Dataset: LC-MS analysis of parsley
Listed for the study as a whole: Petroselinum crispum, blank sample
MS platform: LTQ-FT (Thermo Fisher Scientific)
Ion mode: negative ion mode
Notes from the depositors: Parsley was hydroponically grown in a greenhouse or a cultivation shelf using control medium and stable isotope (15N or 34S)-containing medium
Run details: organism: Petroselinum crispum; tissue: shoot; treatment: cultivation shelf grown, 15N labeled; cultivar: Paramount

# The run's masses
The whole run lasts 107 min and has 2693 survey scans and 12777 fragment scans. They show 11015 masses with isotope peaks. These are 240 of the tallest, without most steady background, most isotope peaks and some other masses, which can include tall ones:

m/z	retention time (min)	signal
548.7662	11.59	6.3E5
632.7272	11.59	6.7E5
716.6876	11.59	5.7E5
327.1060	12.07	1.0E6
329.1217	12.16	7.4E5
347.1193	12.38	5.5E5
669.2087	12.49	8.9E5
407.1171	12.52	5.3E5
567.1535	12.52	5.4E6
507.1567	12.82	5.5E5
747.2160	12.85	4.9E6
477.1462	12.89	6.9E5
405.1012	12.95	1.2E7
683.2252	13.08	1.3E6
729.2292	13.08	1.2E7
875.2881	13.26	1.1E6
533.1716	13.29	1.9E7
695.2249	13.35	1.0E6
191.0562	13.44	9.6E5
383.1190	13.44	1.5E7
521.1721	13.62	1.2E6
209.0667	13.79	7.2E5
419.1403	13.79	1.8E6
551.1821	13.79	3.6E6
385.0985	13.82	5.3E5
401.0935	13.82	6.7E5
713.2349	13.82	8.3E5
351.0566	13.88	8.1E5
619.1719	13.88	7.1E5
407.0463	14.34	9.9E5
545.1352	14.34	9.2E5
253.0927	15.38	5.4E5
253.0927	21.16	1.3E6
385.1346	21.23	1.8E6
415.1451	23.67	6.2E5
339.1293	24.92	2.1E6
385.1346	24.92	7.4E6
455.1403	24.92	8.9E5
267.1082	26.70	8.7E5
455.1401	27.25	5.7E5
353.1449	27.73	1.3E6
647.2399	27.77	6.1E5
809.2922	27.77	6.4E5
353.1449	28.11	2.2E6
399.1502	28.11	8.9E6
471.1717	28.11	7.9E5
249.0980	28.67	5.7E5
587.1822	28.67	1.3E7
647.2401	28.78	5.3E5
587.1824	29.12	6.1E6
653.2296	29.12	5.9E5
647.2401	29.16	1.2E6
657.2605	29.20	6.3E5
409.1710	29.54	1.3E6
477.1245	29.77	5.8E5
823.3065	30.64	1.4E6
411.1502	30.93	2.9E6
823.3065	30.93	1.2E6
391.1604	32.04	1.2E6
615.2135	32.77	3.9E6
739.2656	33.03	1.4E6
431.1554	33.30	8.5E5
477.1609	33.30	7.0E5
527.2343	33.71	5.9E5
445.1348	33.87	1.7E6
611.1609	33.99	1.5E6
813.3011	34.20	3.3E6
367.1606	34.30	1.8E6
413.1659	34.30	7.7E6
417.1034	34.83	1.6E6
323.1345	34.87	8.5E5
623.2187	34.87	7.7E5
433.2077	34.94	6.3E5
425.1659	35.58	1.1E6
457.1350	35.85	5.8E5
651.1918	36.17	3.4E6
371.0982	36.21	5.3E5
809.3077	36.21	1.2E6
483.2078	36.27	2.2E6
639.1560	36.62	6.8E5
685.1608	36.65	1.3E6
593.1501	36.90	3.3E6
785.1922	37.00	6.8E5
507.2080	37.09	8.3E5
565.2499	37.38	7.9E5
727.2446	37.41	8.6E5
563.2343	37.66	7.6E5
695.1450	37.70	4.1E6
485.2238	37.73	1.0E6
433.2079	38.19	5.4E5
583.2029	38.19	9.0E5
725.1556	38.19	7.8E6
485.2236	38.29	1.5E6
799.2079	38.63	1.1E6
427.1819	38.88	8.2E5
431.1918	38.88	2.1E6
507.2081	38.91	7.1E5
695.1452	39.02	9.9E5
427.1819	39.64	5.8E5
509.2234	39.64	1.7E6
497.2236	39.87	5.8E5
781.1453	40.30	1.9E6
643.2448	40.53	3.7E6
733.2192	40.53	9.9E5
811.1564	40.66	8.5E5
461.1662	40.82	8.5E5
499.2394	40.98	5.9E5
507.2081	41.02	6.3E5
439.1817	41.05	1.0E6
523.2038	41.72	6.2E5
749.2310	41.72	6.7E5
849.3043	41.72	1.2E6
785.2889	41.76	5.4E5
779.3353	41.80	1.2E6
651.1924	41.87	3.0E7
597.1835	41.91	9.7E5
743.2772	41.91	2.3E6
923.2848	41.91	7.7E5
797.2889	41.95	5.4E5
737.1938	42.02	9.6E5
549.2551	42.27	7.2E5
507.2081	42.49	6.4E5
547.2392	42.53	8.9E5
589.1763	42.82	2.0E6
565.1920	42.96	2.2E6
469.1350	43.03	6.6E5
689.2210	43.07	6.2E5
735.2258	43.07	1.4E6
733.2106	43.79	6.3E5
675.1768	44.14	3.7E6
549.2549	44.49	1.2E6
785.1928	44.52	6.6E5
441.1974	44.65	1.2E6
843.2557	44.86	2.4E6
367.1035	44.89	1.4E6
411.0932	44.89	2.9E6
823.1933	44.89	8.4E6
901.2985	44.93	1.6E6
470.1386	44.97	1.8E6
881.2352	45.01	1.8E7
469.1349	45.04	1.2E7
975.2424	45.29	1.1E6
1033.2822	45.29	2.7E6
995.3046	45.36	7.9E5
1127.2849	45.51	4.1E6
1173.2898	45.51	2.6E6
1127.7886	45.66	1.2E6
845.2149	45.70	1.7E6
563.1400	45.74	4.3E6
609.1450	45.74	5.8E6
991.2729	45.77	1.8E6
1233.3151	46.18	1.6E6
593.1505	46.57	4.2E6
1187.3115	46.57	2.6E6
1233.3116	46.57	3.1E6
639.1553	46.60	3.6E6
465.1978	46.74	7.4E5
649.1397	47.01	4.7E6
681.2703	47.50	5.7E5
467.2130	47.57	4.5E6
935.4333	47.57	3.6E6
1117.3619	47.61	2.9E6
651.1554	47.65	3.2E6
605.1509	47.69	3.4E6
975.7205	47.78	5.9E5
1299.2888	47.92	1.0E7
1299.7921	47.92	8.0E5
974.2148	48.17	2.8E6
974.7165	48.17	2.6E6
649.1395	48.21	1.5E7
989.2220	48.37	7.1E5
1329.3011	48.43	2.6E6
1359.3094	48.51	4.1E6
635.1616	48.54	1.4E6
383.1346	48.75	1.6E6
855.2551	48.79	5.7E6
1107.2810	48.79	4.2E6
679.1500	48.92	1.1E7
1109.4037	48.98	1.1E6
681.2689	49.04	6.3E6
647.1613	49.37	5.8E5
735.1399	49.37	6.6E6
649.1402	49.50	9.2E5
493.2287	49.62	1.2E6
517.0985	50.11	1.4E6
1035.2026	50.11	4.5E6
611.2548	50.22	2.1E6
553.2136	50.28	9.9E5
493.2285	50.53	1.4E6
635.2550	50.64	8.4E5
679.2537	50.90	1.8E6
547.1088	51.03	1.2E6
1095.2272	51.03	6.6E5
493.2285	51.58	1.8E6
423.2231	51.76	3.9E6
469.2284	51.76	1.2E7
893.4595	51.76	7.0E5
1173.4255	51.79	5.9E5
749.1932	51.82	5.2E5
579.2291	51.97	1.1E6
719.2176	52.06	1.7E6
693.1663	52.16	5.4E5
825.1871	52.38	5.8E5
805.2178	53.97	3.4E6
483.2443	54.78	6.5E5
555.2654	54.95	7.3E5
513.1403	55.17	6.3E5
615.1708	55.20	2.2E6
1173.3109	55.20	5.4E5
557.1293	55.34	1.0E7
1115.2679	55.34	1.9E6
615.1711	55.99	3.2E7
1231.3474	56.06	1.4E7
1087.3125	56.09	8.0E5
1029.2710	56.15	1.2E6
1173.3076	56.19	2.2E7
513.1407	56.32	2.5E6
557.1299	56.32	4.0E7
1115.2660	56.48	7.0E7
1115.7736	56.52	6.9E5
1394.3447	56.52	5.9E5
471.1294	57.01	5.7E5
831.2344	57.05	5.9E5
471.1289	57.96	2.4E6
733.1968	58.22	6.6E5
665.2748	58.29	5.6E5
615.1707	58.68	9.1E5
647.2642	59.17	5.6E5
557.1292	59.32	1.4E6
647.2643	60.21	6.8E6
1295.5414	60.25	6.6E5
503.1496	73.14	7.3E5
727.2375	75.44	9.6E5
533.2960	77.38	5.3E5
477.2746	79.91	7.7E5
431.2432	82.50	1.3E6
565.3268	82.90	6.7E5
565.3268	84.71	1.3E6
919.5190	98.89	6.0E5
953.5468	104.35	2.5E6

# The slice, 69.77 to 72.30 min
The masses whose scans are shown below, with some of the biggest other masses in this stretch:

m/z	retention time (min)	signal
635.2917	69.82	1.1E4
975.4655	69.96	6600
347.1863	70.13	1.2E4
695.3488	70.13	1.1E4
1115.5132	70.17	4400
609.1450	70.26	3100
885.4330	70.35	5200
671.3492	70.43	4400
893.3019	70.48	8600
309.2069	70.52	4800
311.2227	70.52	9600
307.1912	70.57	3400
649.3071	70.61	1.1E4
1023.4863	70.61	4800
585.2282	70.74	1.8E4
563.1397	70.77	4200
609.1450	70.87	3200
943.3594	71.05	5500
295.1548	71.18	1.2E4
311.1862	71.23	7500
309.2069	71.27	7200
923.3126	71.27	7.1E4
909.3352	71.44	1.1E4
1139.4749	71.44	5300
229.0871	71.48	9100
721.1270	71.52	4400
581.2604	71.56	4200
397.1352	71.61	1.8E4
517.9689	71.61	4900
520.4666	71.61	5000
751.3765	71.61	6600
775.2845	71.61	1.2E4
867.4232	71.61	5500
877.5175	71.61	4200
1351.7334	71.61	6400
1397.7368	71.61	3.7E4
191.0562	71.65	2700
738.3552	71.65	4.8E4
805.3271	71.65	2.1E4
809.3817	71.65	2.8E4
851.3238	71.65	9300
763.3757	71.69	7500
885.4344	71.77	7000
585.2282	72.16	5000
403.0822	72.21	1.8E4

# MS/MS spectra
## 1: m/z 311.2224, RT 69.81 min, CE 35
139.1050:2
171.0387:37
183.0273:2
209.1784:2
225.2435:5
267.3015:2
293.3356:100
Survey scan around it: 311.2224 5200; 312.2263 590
Ion formula probably C18H31O4-. This scan alone may not settle the call. Much of the strong signal is not assigned to this ion.

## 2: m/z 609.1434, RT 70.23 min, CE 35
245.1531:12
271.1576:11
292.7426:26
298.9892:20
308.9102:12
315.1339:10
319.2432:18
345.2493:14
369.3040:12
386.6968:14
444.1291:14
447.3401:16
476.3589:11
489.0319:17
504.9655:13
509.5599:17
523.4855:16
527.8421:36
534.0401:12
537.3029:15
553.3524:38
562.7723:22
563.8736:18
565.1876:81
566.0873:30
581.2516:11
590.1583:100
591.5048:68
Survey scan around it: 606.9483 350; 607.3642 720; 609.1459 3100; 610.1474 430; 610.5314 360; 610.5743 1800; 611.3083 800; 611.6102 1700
Composition C27H29O16-; not identified further. This scan alone may not settle the call. Much of the strong signal is not assigned to this ion.

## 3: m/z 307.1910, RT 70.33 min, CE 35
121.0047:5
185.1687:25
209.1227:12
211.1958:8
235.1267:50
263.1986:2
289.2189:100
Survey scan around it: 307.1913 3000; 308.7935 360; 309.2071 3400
Ion formula probably C18H27O4-. This scan alone may not settle the call. Much of the strong signal is not assigned to this ion.

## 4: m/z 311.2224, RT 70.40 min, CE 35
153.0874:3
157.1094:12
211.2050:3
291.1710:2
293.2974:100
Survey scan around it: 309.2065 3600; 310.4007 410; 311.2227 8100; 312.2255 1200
Ion formula probably C18H31O4-. Much of the strong signal is not assigned to this ion.

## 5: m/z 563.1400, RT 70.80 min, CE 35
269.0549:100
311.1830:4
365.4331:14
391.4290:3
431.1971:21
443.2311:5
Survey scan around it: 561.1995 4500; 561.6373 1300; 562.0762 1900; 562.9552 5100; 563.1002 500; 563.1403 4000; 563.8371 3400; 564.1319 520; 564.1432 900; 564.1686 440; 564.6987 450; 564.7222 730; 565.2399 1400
Composition C26H27O14-; not identified further. This scan alone may not settle the call. Much of the strong signal is not assigned to this ion. The spectrum may be mixed.

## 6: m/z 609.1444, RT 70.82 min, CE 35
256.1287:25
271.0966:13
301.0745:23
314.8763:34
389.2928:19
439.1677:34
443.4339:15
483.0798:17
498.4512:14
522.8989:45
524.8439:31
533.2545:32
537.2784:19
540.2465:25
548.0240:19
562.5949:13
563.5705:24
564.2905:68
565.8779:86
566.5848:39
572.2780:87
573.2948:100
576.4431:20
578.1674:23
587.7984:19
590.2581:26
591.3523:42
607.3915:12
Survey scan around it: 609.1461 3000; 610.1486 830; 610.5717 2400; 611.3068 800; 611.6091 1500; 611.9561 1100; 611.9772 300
Composition C27H29O16-; not identified further. This scan alone may not settle the call. Much of the strong signal is not assigned to this ion.

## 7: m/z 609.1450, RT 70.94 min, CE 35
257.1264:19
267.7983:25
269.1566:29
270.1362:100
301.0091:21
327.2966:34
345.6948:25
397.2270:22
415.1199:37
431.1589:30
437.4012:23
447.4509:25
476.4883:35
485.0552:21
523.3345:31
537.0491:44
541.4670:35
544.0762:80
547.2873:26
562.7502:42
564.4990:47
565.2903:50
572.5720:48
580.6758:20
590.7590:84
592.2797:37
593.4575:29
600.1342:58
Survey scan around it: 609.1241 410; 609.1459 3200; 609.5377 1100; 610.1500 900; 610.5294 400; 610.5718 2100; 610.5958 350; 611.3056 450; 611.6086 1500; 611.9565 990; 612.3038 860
Composition C27H29O16-; not identified further. This scan alone may not settle the call. Much of the strong signal is not assigned to this ion.

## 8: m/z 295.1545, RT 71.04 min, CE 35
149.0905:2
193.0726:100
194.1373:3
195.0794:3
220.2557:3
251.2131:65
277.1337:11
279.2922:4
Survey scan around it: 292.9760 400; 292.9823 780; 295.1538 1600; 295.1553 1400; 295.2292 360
Ion formula probably C16H23O5-. Much of the strong signal is not assigned to this ion. The spectrum may be mixed.

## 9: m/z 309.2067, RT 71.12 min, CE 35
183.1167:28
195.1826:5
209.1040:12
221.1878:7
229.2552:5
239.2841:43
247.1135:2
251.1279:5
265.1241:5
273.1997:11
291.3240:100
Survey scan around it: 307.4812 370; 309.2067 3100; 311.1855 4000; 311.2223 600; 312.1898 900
Composition C18H29O4-; not identified further. This scan alone may not settle the call. Much of the strong signal is not assigned to this ion.

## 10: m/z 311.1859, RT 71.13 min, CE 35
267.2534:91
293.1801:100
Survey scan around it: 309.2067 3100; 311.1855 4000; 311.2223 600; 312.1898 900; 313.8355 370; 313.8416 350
Ion formula probably C17H27O5-. Much of the strong signal is not assigned to this ion.

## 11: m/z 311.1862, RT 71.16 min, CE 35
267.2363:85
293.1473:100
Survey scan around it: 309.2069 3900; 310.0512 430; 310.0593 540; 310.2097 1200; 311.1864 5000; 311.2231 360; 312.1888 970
Ion formula probably C17H27O5-. This scan alone may not settle the call. Much of the strong signal is not assigned to this ion.

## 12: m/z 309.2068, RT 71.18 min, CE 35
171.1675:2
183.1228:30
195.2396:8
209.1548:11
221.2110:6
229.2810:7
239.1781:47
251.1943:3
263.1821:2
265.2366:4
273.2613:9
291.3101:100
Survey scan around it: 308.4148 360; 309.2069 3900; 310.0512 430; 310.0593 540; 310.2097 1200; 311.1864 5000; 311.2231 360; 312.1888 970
Composition C18H29O4-; not identified further. This scan alone may not settle the call. Much of the strong signal is not assigned to this ion.

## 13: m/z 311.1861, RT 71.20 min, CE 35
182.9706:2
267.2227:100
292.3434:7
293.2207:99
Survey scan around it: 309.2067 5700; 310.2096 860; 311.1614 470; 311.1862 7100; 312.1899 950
Ion formula probably C17H27O5-. This scan alone may not settle the call. Much of the strong signal is not assigned to this ion.

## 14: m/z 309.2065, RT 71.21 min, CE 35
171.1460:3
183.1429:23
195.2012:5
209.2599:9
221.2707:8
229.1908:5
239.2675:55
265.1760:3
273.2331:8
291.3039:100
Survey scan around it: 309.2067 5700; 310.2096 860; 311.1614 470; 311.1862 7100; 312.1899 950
Composition C18H29O4-; not identified further. This scan alone may not settle the call. Much of the strong signal is not assigned to this ion.

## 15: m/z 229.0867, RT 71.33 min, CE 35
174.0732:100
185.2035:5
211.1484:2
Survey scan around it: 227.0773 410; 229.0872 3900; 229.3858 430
Ion formula probably C14H13O3-. Much of the strong signal is not assigned to this ion.

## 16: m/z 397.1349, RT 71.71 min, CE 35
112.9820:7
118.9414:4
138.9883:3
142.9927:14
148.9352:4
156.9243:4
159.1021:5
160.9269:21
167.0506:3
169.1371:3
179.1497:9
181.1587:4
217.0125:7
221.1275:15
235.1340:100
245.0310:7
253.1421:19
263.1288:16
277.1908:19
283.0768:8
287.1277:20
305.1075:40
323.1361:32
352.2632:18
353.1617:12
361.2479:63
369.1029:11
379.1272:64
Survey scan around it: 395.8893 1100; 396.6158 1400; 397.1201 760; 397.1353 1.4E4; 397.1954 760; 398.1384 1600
Precursor loses C2H4 to 369.1029. Fragment formulas: 369.1029 C13H21O12-, 323.1361 C13H23O9-, 159.1021 C8H15O3-. Ion formula probably C15H25O12-.

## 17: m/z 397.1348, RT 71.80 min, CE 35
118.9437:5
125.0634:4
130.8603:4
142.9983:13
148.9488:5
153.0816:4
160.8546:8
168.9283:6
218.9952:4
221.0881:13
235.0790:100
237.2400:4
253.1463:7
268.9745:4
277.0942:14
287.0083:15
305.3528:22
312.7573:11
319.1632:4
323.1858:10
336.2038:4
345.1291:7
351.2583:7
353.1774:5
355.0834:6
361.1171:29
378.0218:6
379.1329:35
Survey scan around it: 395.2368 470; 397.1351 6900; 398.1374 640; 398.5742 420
Ion formula probably C15H25O12-. Much of the strong signal is not assigned to this ion.

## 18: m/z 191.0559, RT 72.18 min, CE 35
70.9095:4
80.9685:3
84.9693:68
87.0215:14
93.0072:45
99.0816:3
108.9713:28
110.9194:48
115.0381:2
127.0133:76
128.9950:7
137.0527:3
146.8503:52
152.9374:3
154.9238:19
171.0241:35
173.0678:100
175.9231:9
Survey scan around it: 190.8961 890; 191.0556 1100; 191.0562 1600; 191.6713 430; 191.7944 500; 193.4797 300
Ion formula probably C7H11O6-. Much of the strong signal is not assigned to this ion. The spectrum may be mixed.

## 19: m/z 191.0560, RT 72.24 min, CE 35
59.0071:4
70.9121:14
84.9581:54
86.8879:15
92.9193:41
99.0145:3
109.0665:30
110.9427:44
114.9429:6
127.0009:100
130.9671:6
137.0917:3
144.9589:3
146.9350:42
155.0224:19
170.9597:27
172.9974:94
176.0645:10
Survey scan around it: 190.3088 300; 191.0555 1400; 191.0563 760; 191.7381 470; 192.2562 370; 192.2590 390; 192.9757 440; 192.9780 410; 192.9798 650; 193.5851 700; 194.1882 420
Ion formula probably C7H11O6-. Much of the strong signal is not assigned to this ion. The spectrum may be mixed.

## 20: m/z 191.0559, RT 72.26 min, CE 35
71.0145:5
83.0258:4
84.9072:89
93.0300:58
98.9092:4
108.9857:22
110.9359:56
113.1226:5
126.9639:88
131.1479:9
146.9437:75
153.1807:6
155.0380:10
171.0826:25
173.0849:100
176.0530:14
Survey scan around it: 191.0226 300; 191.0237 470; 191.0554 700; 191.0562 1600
C7H11O6-; most likely C7H12O6 as [M-H]-. No structure assigned. Much of the strong signal is not assigned to this ion.

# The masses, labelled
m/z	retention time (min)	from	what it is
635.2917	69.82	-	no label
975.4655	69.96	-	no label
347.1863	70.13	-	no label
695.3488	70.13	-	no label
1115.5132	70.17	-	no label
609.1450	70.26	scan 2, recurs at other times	probably C27H29O16- (the spectrum may be mixed) (perhaps background, or a peak's tail)
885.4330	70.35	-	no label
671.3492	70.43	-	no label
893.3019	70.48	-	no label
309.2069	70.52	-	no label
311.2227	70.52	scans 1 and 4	tentatively C18H31O4- (the spectrum may be mixed)
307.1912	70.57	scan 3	tentatively C18H27O4- (the spectrum may be mixed)
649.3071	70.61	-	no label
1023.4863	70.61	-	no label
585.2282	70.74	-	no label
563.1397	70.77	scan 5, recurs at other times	probably C26H27O14- (the spectrum may be mixed) (perhaps background, or a peak's tail)
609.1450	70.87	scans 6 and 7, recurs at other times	probably C27H29O16- (the spectrum may be mixed) (perhaps background, or a peak's tail)
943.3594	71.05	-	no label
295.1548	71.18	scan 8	tentatively C16H23O5- (the spectrum may be mixed)
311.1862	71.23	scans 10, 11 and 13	tentatively C17H27O5- (the spectrum may be mixed)
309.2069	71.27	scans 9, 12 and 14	probably C18H29O4- (the spectrum may be mixed)
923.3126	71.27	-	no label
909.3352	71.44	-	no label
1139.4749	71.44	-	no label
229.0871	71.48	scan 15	tentatively C14H13O3- (the spectrum may be mixed)
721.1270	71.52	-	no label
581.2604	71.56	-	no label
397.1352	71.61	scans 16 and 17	tentatively C15H25O12-
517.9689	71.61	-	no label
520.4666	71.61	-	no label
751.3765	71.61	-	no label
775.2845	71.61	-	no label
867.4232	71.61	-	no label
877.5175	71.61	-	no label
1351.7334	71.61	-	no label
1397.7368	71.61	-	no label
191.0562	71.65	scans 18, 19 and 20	probably C7H12O6 [M-H]- (the spectrum may be mixed)
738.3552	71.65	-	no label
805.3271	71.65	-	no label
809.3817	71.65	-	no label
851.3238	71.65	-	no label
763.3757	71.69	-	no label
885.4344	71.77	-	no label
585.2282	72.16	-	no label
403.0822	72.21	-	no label